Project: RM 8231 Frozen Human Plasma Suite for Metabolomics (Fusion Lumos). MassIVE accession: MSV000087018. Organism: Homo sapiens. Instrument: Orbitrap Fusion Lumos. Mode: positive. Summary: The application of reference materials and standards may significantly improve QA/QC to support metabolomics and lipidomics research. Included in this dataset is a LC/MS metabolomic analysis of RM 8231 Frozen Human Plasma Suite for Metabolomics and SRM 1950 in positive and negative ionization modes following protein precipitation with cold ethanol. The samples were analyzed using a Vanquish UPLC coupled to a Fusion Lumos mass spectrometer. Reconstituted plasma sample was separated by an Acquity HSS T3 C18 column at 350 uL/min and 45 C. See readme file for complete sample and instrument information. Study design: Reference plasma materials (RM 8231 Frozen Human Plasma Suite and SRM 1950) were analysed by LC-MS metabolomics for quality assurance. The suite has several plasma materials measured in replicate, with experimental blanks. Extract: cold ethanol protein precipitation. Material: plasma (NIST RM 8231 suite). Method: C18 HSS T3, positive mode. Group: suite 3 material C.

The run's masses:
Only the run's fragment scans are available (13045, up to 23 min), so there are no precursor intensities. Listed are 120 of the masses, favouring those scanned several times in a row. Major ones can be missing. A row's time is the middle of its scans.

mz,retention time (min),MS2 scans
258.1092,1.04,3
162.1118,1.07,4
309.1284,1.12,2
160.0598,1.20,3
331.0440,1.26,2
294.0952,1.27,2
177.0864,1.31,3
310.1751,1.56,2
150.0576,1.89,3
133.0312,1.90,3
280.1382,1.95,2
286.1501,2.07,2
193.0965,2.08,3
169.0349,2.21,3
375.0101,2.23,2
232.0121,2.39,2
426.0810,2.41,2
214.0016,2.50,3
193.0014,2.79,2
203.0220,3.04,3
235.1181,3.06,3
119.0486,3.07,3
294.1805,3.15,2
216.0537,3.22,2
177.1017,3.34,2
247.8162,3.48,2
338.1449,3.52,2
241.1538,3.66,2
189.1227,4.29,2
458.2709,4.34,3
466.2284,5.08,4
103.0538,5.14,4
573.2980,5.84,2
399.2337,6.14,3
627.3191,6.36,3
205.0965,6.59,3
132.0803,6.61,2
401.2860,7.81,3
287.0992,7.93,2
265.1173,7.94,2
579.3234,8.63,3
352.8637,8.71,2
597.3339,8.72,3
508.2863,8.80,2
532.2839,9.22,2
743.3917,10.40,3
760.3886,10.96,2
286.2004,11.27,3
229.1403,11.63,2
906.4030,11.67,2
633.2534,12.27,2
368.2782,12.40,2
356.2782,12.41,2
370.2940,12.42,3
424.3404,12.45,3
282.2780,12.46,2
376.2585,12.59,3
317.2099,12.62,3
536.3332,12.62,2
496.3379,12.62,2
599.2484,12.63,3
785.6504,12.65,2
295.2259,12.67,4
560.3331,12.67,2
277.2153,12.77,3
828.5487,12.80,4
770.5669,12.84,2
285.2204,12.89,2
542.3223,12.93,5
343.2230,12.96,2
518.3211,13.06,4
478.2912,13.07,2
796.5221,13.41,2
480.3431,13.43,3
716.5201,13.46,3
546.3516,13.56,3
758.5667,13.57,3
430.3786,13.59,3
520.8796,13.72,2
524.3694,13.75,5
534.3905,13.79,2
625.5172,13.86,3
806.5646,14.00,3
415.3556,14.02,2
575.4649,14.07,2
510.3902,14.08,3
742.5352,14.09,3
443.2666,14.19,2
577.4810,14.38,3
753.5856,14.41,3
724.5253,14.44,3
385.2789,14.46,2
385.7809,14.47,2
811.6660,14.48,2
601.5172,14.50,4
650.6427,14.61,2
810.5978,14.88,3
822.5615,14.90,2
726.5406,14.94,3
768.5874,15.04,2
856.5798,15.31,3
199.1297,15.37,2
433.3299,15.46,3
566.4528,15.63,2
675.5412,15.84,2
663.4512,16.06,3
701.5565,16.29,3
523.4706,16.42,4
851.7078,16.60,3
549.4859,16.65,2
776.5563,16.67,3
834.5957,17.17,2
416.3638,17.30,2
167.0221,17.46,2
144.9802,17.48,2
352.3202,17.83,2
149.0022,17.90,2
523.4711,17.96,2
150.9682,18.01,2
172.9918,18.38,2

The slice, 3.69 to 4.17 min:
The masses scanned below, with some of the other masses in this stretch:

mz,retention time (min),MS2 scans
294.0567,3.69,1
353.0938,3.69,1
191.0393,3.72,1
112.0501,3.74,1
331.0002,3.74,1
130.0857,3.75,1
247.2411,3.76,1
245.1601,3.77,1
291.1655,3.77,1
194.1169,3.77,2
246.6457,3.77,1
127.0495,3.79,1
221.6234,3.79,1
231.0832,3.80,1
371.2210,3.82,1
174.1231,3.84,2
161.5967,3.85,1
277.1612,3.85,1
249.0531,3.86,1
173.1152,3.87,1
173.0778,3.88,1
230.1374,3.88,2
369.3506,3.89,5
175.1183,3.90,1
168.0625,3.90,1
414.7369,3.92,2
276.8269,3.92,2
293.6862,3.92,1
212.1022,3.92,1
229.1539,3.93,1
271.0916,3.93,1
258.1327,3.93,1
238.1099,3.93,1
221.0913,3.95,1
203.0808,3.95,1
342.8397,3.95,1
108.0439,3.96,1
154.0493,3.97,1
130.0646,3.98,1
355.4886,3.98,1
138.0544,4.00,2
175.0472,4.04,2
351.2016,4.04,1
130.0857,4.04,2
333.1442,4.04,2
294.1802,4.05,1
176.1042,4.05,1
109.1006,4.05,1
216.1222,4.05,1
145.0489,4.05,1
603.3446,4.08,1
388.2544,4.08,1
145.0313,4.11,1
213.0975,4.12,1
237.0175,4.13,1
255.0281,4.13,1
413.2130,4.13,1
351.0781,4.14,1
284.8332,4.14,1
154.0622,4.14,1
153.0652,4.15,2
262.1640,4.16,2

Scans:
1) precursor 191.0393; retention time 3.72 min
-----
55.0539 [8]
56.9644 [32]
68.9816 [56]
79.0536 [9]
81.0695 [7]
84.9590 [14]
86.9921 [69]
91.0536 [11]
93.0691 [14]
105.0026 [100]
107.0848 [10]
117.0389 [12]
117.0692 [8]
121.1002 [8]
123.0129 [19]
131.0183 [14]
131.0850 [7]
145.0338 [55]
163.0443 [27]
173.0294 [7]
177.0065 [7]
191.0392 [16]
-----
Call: Losses from the precursor: CO to 163.0443, CH2O2 to 145.0338, C2H4O2 to 131.0183, C2H2O3 to 117.0389. By mass alone: 117.0692 C9H9+.

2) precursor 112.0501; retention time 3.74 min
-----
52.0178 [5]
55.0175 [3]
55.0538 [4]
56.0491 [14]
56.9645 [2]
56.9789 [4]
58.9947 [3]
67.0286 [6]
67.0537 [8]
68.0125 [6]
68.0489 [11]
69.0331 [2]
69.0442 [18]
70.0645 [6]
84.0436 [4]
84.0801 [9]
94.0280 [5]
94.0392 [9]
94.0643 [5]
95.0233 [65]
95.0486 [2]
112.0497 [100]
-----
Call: [M+H]+ of C4H5N3O; a weak lead is Cytosine, N=c1ccnc(O)[nH]1 or something close to it. (p = 0.62). Likely class: Diazines.
Peaks:
- 52.0178 C3H2N+ loss of CH4N2O
- 55.0175 C3H3O+ loss of CH3N3
- 56.0491 C3H6N+ loss of CN2O
- 67.0286 C3H3N2+ loss of CH3NO
- 68.0125 C3H2NO+ loss of CH4N2
- 69.0442 C3H5N2+ loss of HNCO
- 94.0392 C4H4N3+ loss of H2O
- 95.0233 C4H3N2O+ loss of NH3
- 112.0497 C4H6N3O+ (precursor)
Chance of each structure for C4H5N3O [M+H]+:
- 0.30 Cytosine, N=c1ccnc(O)[nH]1
- 0.05 1-hydroxypyrimidin-4-imine, N=c1ccn(O)cn1
- 0.65 not listed

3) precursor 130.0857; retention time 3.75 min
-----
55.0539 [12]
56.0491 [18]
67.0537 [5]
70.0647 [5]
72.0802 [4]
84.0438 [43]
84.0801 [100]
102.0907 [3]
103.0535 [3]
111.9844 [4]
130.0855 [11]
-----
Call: Level 3: related to the [M+H]+ ion of 5-propyloxolan-2-one, CCCC1CCC(=O)O1, with +N -CH (+0.9952 Da). Ion C6H12NO2+, neutral C6H11NO2. The scaffold is a hypothesis.
Peaks:
- 55.0539 C4H7+ loss of C2H5NO2
- 56.0491 C3H6N+ loss of C3H6O2
- 70.0647 C4H8N+ loss of C2H4O2
- 84.0438 C4H6NO+ loss of C2H6O
- 84.0801 C5H10N+ loss of CH2O2
- 130.0855 C6H12NO2+ (precursor)

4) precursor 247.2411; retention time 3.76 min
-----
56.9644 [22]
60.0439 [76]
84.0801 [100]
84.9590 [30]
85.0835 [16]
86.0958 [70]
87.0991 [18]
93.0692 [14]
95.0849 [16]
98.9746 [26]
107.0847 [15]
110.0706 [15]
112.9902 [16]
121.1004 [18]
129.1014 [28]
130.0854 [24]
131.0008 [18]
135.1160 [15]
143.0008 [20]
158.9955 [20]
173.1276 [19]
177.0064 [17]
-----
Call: By mass alone: 135.1160 C10H15+, 121.1004 C9H13+, 107.0847 C8H11+, 95.0849 C7H11+, 93.0692 C7H9+.

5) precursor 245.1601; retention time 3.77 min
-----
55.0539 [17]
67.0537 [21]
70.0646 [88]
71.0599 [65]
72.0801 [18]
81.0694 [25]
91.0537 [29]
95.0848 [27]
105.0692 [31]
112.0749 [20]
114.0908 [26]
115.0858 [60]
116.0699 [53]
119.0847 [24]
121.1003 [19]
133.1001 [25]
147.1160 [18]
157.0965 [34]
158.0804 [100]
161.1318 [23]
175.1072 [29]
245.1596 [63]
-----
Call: C10H21N4O3+; most likely C10H20N4O3 as [M+H]+. No structure assigned. (p = 0.99).
Peaks:
- 55.0539 C4H7+ loss of C6H14N4O3
- 67.0537 C5H7+ loss of C5H14N4O3
- 70.0646 C4H8N+ loss of C6H13N3O3
- 71.0599 C3H7N2+ loss of C7H14N2O3
- 72.0801 C4H10N+ loss of C6H11N3O3
- 81.0694 C6H9+ loss of C4H12N4O3
- 91.0537 C7H7+
- 95.0848 C7H11+ loss of C3H10N4O3
- 105.0692 C8H9+
- 112.0749 C6H10NO+ loss of C4H11N3O2
- 114.0908 C6H12NO+ loss of C4H9N3O2
- 115.0858 C5H11N2O+ loss of C5H10N2O2
- 116.0699 C5H10NO2+ loss of C5H11N3O
- 157.0965 C7H13N2O2+ loss of C3H8N2O
- 158.0804 C7H12NO3+ loss of C3H9N3
- 175.1072 C7H15N2O3+ loss of C3H6N2
- 245.1596 C10H21N4O3+ (precursor)
Chance of each structure for C10H20N4O3 [M+H]+:
- 0.21 CN=C(NC)NCCCC(NC(C)=O)C(=O)O (in silico)
- 0.79 not listed

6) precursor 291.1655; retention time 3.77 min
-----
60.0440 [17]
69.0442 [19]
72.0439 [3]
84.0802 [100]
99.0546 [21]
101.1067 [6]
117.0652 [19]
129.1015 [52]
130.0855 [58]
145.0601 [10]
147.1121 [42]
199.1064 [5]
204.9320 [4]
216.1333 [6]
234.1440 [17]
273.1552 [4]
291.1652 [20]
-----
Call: Ion formula C11H23N4O5+; adduct and structure open. (p = 1.00).
Peaks:
- 60.0440 C2H6NO+
- 69.0442 C3H5N2+
- 84.0802 C5H10N+
- 99.0546 C4H7N2O+ loss of C7H16N2O4
- 101.1067 C5H13N2+ loss of C6H10N2O5
- 117.0652 C4H9N2O2+ loss of C7H14N2O3
- 129.1015 C6H13N2O+ loss of C5H10N2O4
- 130.0855 C6H12NO2+ loss of C5H11N3O3
- 145.0601 C5H9N2O3+ loss of C6H14N2O2
- 147.1121 C6H15N2O2+ loss of C5H8N2O3
- 199.1064 C9H15N2O3+ loss of C2H8N2O2
- 216.1333 C9H18N3O3+ loss of C2H5NO2
- 234.1440 C9H20N3O4+ loss of C2H3NO
- 291.1652 C11H23N4O5+ (precursor)

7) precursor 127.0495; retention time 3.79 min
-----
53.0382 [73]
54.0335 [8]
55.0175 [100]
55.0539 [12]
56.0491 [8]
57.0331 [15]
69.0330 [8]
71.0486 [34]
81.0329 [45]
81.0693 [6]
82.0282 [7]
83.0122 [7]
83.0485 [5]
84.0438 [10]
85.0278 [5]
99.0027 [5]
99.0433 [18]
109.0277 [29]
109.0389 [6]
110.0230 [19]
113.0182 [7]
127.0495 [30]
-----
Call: Ion formula C5H7N2O2+; adduct and structure open. (p = 0.99).
Peaks:
- 53.0382 C4H5+ loss of CH2N2O2
- 54.0335 C3H4N+ loss of C2H3NO2
- 55.0175 C3H3O+ loss of C2H4N2O
- 55.0539 C4H7+ loss of CN2O2
- 56.0491 C3H6N+ loss of C2HNO2
- 57.0331 C3H5O+ loss of C2H2N2O
- 69.0330 C4H5O+ loss of CH2N2O
- 71.0486 C4H7O+ loss of CN2O
- 82.0282 C4H4NO+ loss of CH3NO
- 83.0122 C4H3O2+ loss of CH4N2
- 84.0438 C4H6NO+ loss of HNCO
- 85.0278 C4H5O2+ loss of CH2N2
- 109.0389 C5H5N2O+ loss of H2O
- 110.0230 C5H4NO2+ loss of NH3
- 127.0495 C5H7N2O2+ (precursor)

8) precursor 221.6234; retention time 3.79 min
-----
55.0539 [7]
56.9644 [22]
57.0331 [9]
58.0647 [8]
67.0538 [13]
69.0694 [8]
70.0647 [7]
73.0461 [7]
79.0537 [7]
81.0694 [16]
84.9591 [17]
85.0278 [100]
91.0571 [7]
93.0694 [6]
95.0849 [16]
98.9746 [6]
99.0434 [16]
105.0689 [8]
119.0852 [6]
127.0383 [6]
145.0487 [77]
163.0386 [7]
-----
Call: Not annotated.

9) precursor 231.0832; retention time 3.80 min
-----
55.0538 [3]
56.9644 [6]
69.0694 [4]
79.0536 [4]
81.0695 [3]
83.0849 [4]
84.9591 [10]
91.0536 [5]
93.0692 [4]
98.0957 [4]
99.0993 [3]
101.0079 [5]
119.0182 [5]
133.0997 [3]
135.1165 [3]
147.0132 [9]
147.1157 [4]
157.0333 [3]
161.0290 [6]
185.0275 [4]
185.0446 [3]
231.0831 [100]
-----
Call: By mass alone: 93.0692 C7H9+, 91.0536 C7H7+, 81.0695 C6H9+, 79.0536 C6H7+, 69.0694 C5H9+, 55.0538 C4H7+.

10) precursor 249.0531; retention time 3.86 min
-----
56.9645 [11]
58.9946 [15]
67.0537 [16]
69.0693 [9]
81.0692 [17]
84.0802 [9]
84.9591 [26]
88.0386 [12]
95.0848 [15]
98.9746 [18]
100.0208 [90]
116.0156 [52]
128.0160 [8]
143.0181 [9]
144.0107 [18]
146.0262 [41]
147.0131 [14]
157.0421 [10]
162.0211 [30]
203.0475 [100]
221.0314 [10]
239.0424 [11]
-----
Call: C8H13N2O5S+; most likely C8H12N2O5S as [M+H]+. No structure assigned. (p = 0.94).
Peaks:
- 58.9946 C2H3S+ loss of C6H10N2O5
- 67.0537 C5H7+ loss of C3H6N2O5S
- 69.0693 C5H9+ loss of C3H4N2O5S
- 81.0692 C6H9+ loss of C2H4N2O5S
- 84.0802 C5H10N+ loss of C3H3NO5S
- 88.0386 C3H6NO2+ loss of C5H7NO3S
- 95.0848 C7H11+ loss of CH2N2O5S
- 98.9746 H3O4S+ loss of C8H10N2O
- 100.0208 C4H6NS+ loss of C4H7NO5
- 116.0156 C4H6NOS+ loss of C4H7NO4
- 128.0160 C5H6NOS+ loss of C3H7NO4
- 144.0107 C5H6NO2S+ loss of C3H7NO3
- 146.0262 C5H8NO2S+ loss of C3H5NO3
- 157.0421 C6H9N2OS+ loss of C2H4O4
- 162.0211 C5H8NO3S+ loss of C3H5NO2
- 203.0475 C7H11N2O3S+ loss of CH2O2
Chance of each structure for C8H12N2O5S [M+H]+:
- 0.17 CC1(C(=O)O)NC(C(=O)NCC(=O)O)CS1 (in silico)
- 0.03 O=C(O)CNC(=O)C1CSCC(C(=O)O)N1 (in silico)
- 0.80 not listed

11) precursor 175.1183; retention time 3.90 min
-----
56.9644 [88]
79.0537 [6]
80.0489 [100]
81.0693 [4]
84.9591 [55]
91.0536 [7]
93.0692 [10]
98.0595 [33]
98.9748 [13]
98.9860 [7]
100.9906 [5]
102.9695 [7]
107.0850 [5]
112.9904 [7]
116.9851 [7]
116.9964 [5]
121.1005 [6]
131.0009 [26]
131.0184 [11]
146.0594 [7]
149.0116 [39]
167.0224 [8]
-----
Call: Ion formula C6H15N4O2+; adduct and structure open. This scan alone may not settle the call. Some main peaks are unassigned, so the spectrum may be mixed.

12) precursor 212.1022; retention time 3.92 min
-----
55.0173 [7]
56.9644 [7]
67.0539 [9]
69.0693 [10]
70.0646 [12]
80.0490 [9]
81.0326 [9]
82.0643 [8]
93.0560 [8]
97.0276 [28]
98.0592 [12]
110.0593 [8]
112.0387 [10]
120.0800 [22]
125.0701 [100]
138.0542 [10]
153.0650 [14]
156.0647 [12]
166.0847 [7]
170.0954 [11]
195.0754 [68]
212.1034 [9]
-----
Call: C9H14N3O3+; most likely C9H13N3O3 as [M+H]+. No structure assigned. (p = 0.82).
Peaks:
- 55.0173 C3H3O+ loss of C6H11N3O2
- 67.0539 C5H7+ loss of C4H7N3O3
- 69.0693 C5H9+ loss of C4H5N3O3
- 70.0646 C4H8N+ loss of C5H6N2O3
- 80.0490 C5H6N+ loss of C4H8N2O3
- 81.0326 C5H5O+ loss of C4H9N3O2
- 82.0643 C5H8N+ loss of C4H6N2O3
- 97.0276 C5H5O2+ loss of C4H9N3O
- 98.0592 C5H8NO+ loss of C4H6N2O2
- 110.0593 C6H8NO+ loss of C3H6N2O2
- 112.0387 C5H6NO2+ loss of C4H8N2O
- 120.0800 C8H10N+ loss of CH4N2O3
- 125.0701 C6H9N2O+ loss of C3H5NO2
- 138.0542 C7H8NO2+ loss of C2H6N2O
- 153.0650 C7H9N2O2+ loss of C2H5NO
- 156.0647 C7H10NO3+ loss of C2H4N2
- 195.0754 C9H11N2O3+ loss of NH3
- 212.1034 C9H14N3O3+ (precursor)
Chance of each structure for C9H13N3O3 [M+H]+:
- 0.08 NC(=O)CC1NC(=O)C2CCCN2C1=O (in silico)
- 0.07 Cn1cc(CCC(N)=O)c(=O)n(C)c1=O
- 0.85 not listed

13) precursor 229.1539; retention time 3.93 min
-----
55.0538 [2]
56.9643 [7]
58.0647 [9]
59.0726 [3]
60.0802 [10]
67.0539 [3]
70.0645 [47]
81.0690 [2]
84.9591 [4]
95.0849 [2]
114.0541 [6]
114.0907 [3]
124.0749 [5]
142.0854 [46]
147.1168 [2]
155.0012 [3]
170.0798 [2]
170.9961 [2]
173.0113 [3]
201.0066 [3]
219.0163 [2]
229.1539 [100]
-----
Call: Ion formula C11H21N2O3+; adduct and structure open. (p = 0.99).
Peaks:
- 55.0538 C4H7+ loss of C7H14N2O3
- 58.0647 C3H8N+ loss of C8H13NO3
- 60.0802 C3H10N+ loss of C8H11NO3
- 67.0539 C5H7+ loss of C6H14N2O3
- 70.0645 C4H8N+ loss of C7H13NO3
- 81.0690 C6H9+ loss of C5H12N2O3
- 95.0849 C7H11+ loss of C4H10N2O3
- 114.0541 C5H8NO2+ loss of C6H13NO
- 114.0907 C6H12NO+ loss of C5H9NO2
- 124.0749 C7H10NO+ loss of C4H11NO2
- 142.0854 C7H12NO2+ loss of C4H9NO
- 170.0798 C8H12NO3+ loss of C3H9N
- 229.1539 C11H21N2O3+ (precursor)

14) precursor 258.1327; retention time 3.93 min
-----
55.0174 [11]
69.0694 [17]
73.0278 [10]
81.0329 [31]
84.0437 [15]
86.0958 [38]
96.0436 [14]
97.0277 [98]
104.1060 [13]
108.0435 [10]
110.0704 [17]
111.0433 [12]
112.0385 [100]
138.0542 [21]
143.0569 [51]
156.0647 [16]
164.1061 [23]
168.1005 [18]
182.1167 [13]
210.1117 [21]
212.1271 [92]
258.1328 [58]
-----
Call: Ion formula C12H20NO5+; adduct and structure open. (p = 0.99).
Peaks:
- 55.0174 C3H3O+
- 69.0694 C5H9+ loss of C7H11NO5
- 73.0278 C3H5O2+ loss of C9H15NO3
- 81.0329 C5H5O+ loss of C7H15NO4
- 84.0437 C4H6NO+ loss of C8H14O4
- 86.0958 C5H12N+ loss of C7H8O5
- 96.0436 C5H6NO+ loss of C7H14O4
- 97.0277 C5H5O2+ loss of C7H15NO3
- 104.1060 C5H14NO+ loss of C7H6O4
- 108.0435 C6H6NO+ loss of C6H14O4
- 111.0433 C6H7O2+ loss of C6H13NO3
- 112.0385 C5H6NO2+ loss of C7H14O3
- 138.0542 C7H8NO2+ loss of C5H12O3
- 156.0647 C7H10NO3+ loss of C5H10O2
- 164.1061 C10H14NO+ loss of C2H6O4
- 168.1005 C9H14NO2+ loss of C3H6O3
- 182.1167 C10H16NO2+ loss of C2H4O3
- 210.1117 C11H16NO3+ loss of CH4O2
- 212.1271 C11H18NO3+ loss of CH2O2
- 258.1328 C12H20NO5+ (precursor)

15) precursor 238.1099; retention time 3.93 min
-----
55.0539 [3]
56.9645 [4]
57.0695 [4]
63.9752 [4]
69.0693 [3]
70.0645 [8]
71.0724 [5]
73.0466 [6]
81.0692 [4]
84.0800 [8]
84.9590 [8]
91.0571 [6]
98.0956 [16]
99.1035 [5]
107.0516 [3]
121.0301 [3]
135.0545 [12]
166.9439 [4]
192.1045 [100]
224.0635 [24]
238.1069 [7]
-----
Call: C9H20NO4S+; most likely C9H19NO4S as [M+H]+. No structure assigned. (p = 0.95). Likely class: Carboxylic acids and derivatives.
Peaks:
- 70.0645 C4H8N+ loss of C5H12O4S
- 84.0800 C5H10N+ loss of C4H10O4S
- 91.0571 C4H11S+ loss of C5H9NO4
- 98.0956 C6H12N+ loss of C3H8O4S
- 192.1045 C8H18NO2S+ loss of CH2O2
- 238.1069 C9H20NO4S+ (precursor)
Chance of each structure for C9H19NO4S [M+H]+:
- 0.18 2-(2-ethylsulfonylethylamino)-3-methylbutanoic acid, CCS(=O)(=O)CCNC(C(=O)O)C(C)C
- 0.82 not listed

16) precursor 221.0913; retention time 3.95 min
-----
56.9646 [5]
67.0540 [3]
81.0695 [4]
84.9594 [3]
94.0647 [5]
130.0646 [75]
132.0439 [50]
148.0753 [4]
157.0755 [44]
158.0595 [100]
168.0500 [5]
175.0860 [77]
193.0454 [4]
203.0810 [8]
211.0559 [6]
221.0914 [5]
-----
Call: C11H13N2O3+; most likely C11H12N2O3 as [M+H]+. No structure assigned. (p = 0.94).
Peaks:
- 81.0695 C6H9+ loss of C5H4N2O3
- 94.0647 C6H8N+ loss of C5H5NO3
- 130.0646 C9H8N+ loss of C2H5NO3
- 132.0439 C8H6NO+ loss of C3H7NO2
- 148.0753 C9H10NO+ loss of C2H3NO2
- 157.0755 C10H9N2+ loss of CH2O2 + H2O
- 158.0595 C10H8NO+ loss of CH5NO2
- 175.0860 C10H11N2O+ loss of CH2O2
- 203.0810 C11H11N2O2+ loss of H2O
- 221.0914 C11H13N2O3+ (precursor)
Chance of each structure for C11H12N2O3 [M+H]+:
- 0.48 Oxindolylalanine, NC(CC1C(=O)Nc2ccccc21)C(=O)O
- 0.04 O=C(O)C1CC2c3ccccc3NOC2N1
- 0.04 2-(3-amino-2-oxo-3,4-dihydro-1H-quinolin-4-yl)acetic acid, NC1C(=O)Nc2ccccc2C1CC(=O)O
- 0.03 O=C(O)C1CC2(O)c3ccccc3NC2N1
- 0.41 not listed

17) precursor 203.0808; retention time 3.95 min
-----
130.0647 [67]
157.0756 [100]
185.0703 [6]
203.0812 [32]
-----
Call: Appears at about the same time as scan 16, and the two masses fit one molecule, C11H12N2O3, as [M+H]+ there and [M+H-H2O]+ here. So this ion is probably C11H11N2O2+.
Peaks:
- 130.0647 C9H8N+ loss of C2H3NO2
- 157.0756 C10H9N2+ loss of CH2O2
- 185.0703 C11H9N2O+ loss of H2O
- 203.0812 C11H11N2O2+ (precursor)

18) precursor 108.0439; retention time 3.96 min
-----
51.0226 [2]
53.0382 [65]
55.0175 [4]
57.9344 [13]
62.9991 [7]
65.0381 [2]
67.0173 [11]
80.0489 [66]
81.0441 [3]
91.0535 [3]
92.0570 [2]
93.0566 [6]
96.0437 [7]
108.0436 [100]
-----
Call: Ion formula C6H6NO+; adduct and structure open. (p = 0.99).
Peaks:
- 53.0382 C4H5+ loss of C2HNO
- 55.0175 C3H3O+ loss of C3H3N
- 67.0173 C4H3O+ loss of C2H3N
- 80.0489 C5H6N+ loss of CO
- 108.0436 C6H6NO+ (precursor)

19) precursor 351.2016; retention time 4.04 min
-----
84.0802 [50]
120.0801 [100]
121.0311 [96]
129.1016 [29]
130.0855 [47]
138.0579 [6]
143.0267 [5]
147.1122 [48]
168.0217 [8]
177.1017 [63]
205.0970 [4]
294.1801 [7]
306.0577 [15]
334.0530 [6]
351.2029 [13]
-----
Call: C17H27N4O4+; most likely C17H26N4O4 as [M+H]+. No structure assigned. (p = 0.96).
Peaks:
- 84.0802 C5H10N+
- 120.0801 C8H10N+
- 129.1016 C6H13N2O+
- 130.0855 C6H12NO2+
- 147.1122 C6H15N2O2+
- 177.1017 C10H13N2O+ loss of C7H14N2O3
- 294.1801 C15H24N3O3+ loss of C2H3NO
- 351.2029 C17H27N4O4+ (precursor)
Chance of each structure for C17H26N4O4 [M+H]+:
- 0.55 glycylphenylalanyllysine, NCCCCC(NC(=O)C(Cc1ccccc1)NC(=O)CN)C(=O)O
- 0.45 not listed

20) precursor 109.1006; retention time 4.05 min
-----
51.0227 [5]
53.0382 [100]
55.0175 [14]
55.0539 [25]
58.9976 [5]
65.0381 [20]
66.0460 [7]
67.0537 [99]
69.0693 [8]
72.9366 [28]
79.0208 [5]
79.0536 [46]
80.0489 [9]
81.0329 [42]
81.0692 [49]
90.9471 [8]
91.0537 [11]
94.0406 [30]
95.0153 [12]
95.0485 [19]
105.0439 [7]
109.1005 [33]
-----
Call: Ion formula C8H13+; adduct and structure open. (p = 0.99).
Peaks:
- 51.0227 C4H3+ loss of C4H10
- 53.0382 C4H5+ loss of C4H8
- 55.0539 C4H7+ loss of C4H6
- 65.0381 C5H5+ loss of C3H8
- 67.0537 C5H7+ loss of C3H6
- 69.0693 C5H9+ loss of C3H4
- 79.0536 C6H7+ loss of C2H6
- 81.0692 C6H9+ loss of C2H4
- 109.1005 C8H13+ (precursor)

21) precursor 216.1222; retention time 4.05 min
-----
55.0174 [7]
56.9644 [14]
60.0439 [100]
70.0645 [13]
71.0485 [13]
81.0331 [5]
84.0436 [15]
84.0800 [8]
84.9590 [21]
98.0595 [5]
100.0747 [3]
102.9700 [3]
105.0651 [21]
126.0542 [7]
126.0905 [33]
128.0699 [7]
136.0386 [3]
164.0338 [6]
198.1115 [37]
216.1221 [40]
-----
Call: Ion formula C10H18NO4+; adduct and structure open. (p = 0.99).
Peaks:
- 55.0174 C3H3O+ loss of C7H15NO3
- 60.0439 C2H6NO+ loss of C8H12O3
- 70.0645 C4H8N+ loss of C6H10O4
- 71.0485 C4H7O+ loss of C6H11NO3
- 81.0331 C5H5O+ loss of C5H13NO3
- 84.0436 C4H6NO+ loss of C6H12O3
- 84.0800 C5H10N+ loss of C5H8O4
- 98.0595 C5H8NO+ loss of C5H10O3
- 126.0542 C6H8NO2+ loss of C4H10O2
- 126.0905 C7H12NO+ loss of C3H6O3
- 128.0699 C6H10NO2+ loss of C4H8O2
- 198.1115 C10H16NO3+ loss of H2O
- 216.1221 C10H18NO4+ (precursor)
Chance of each structure:
- 0.06 CCCC(=O)NC1COC(CO)C(O)C1O as [M+H-H2O]+
- 0.06 CC(C)C(=O)NC1COC2C(O)COC12 as [M+H]+
- 0.88 not listed

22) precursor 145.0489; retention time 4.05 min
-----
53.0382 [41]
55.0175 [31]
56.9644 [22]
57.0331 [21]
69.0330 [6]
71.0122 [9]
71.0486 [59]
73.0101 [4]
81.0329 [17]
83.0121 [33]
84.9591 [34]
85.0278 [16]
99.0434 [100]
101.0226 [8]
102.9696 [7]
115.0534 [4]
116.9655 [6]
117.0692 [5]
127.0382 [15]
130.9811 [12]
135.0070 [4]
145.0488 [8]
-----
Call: Ion formula C6H9O4+; adduct and structure open. (p = 1.00).
Peaks:
- 53.0382 C4H5+ loss of C2H4O4
- 55.0175 C3H3O+ loss of C3H6O3
- 57.0331 C3H5O+ loss of C3H4O3
- 69.0330 C4H5O+ loss of C2H4O3
- 71.0122 C3H3O2+ loss of C3H6O2
- 71.0486 C4H7O+ loss of C2H2O3
- 81.0329 C5H5O+ loss of CH2O2 + H2O
- 83.0121 C4H3O2+ loss of C2H6O2
- 85.0278 C4H5O2+ loss of C2H4O2
- 99.0434 C5H7O2+ loss of CH2O2
- 101.0226 C4H5O3+ loss of C2H4O
- 127.0382 C6H7O3+ loss of H2O
- 145.0488 C6H9O4+ (precursor)

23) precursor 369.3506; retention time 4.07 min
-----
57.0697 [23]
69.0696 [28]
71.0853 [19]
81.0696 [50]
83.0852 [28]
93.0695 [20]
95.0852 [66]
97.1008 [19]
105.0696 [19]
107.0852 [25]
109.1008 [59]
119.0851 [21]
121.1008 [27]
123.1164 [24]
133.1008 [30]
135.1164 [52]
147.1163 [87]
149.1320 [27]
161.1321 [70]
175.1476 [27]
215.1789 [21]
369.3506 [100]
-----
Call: Ion formula C27H45+; adduct and structure open. (p = 1.00).
Peaks:
- 57.0697 C4H9+
- 69.0696 C5H9+
- 71.0853 C5H11+
- 81.0696 C6H9+
- 83.0852 C6H11+
- 93.0695 C7H9+
- 95.0852 C7H11+
- 97.1008 C7H13+
- 105.0696 C8H9+
- 107.0852 C8H11+
- 109.1008 C8H13+
- 119.0851 C9H11+
- 121.1008 C9H13+
- 123.1164 C9H15+
- 133.1008 C10H13+
- 135.1164 C10H15+
- 147.1163 C11H15+
- 149.1320 C11H17+
- 161.1321 C12H17+
- 175.1476 C13H19+ loss of C14H26
- 215.1789 C16H23+ loss of C11H22
- 369.3506 C27H45+ (precursor)
Chance of each structure:
- 0.18 Cholestan-3-One, CC(C)CCCC(C)C1CCC2C3CCC4CC(=O)CCC4(C)C3CCC12C as [M+H-H2O]+
- 0.07 5-beta-cholestan-3-beta,6-beta-diol, CC(C)CCCC(C)C1CCC2C3CC(O)C4CC(O)CCC4(C)C3CCC12C as [M+H-2H2O]+
- 0.06 5beta-cholestane-3alpha,7alpha-diol, CC(C)CCCC(C)C1CCC2C3C(O)CC4CC(O)CCC4(C)C3CCC12C as [M+H-2H2O]+
- 0.06 5alpha-Hydroxycholesterol, CC(C)CCCC(C)C1CCC2C3CCC4(O)CC(O)CCC4(C)C3CCC12C as [M+H-2H2O]+
- 0.05 CC(C)CCCC(C)C1CCC2C3CCC4CC(O)CC(O)C4(C)C3CCC12C as [M+H-2H2O]+
- 0.58 not listed

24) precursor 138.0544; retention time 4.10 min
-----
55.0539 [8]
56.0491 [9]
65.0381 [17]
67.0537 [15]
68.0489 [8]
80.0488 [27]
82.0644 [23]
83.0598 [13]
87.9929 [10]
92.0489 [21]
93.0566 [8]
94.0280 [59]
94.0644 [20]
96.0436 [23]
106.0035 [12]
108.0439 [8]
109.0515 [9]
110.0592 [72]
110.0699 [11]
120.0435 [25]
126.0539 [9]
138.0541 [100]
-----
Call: Ion formula C7H8NO2+; adduct and structure open. (p = 1.00).
Peaks:
- 55.0539 C4H7+ loss of C3HNO2
- 56.0491 C3H6N+ loss of C4H2O2
- 65.0381 C5H5+ loss of C2H3NO2
- 67.0537 C5H7+ loss of C2HNO2
- 68.0489 C4H6N+ loss of C3H2O2
- 80.0488 C5H6N+ loss of C2H2O2
- 82.0644 C5H8N+ loss of C2O2
- 92.0489 C6H6N+ loss of CH2O2
- 93.0566 C6H7N+•
- 94.0280 C5H4NO+ loss of C2H4O
- 94.0644 C6H8N+ loss of CO2
- 96.0436 C5H6NO+ loss of C2H2O
- 108.0439 C6H6NO+ loss of CH2O
- 109.0515 C6H7NO+•
- 110.0592 C6H8NO+ loss of CO
- 120.0435 C7H6NO+ loss of H2O
- 138.0541 C7H8NO2+ (precursor)

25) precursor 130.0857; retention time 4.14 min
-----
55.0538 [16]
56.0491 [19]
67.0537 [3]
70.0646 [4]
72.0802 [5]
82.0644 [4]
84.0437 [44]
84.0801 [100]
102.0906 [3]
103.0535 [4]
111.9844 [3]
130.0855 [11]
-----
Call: Ion formula C6H12NO2+; adduct and structure open. (p = 1.00).
Peaks:
- 55.0538 C4H7+ loss of C2H5NO2
- 56.0491 C3H6N+ loss of C3H6O2
- 72.0802 C4H10N+ loss of C2H2O2
- 84.0437 C4H6NO+ loss of C2H6O
- 84.0801 C5H10N+ loss of CH2O2
- 130.0855 C6H12NO2+ (precursor)

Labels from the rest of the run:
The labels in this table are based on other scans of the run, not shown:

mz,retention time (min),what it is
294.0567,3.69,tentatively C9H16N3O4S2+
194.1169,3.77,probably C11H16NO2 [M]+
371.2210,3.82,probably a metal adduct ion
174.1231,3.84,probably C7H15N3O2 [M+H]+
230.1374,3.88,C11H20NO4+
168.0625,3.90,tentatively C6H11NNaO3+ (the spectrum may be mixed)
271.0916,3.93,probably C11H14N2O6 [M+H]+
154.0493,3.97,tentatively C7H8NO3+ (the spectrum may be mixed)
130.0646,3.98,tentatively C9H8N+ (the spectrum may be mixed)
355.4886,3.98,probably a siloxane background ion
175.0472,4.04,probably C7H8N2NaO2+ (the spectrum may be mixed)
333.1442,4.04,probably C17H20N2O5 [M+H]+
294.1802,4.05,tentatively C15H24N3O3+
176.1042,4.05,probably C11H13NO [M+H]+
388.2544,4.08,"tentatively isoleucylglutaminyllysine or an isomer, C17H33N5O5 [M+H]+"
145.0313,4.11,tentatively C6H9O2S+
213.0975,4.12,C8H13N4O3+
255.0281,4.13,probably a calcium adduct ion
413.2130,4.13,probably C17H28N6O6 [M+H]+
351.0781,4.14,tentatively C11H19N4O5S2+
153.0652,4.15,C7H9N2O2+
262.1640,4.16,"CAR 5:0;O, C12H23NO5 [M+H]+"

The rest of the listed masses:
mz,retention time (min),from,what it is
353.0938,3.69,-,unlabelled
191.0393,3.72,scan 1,unlabelled
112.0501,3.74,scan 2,"tentatively Cytosine or an isomer, C4H5N3O [M+H]+"
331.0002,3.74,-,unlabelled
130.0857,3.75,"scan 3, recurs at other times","probably C6H11NO2 [M+H]+ (perhaps background, or a peak's tail)"
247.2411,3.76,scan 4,unlabelled
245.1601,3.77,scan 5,probably C10H20N4O3 [M+H]+
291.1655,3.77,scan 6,C11H23N4O5+
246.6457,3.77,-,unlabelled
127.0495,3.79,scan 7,C5H7N2O2+
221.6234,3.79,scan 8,unlabelled
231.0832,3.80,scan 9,unlabelled
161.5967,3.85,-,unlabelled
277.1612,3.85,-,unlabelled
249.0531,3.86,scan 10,probably C8H12N2O5S [M+H]+
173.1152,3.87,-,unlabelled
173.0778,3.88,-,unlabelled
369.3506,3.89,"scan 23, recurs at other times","C27H45+ (perhaps background, or a peak's tail)"
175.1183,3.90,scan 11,probably C6H15N4O2+ (the spectrum may be mixed)
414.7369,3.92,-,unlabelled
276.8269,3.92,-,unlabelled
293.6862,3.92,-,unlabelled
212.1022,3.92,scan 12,probably C9H13N3O3 [M+H]+
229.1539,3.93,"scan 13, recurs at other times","C11H21N2O3+ (perhaps background, or a peak's tail)"
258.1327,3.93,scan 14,C12H20NO5+
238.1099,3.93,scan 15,probably C9H19NO4S [M+H]+
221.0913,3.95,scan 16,probably C11H12N2O3 [M+H]+
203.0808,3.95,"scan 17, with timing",probably [M+H-H2O]+ of the molecule that gives 221.0913 (C11H12N2O3)
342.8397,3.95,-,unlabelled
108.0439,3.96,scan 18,C6H6NO+
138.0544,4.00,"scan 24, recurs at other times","C7H8NO2+ (perhaps background, or a peak's tail)"
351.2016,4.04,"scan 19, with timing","probably C17H26N4O4 [M+H]+, though it may just be [2M+H]+ of the molecule that gives 176.1042 (C11H13NO)"
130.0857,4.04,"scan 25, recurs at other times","C6H12NO2+ (perhaps background, or a peak's tail)"
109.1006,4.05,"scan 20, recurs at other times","C8H13+ (perhaps background, or a peak's tail)"
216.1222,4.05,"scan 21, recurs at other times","C10H18NO4+ (perhaps background, or a peak's tail)"
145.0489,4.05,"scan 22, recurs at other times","C6H9O4+ (perhaps background, or a peak's tail)"
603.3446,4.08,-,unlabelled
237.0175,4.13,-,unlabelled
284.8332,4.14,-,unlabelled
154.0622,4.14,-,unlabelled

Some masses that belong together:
- At 3.95 min, 2 masses probably come from one molecule, C11H12N2O3: 221.0913 [M+H]+ and 203.0808 [M+H-H2O]+.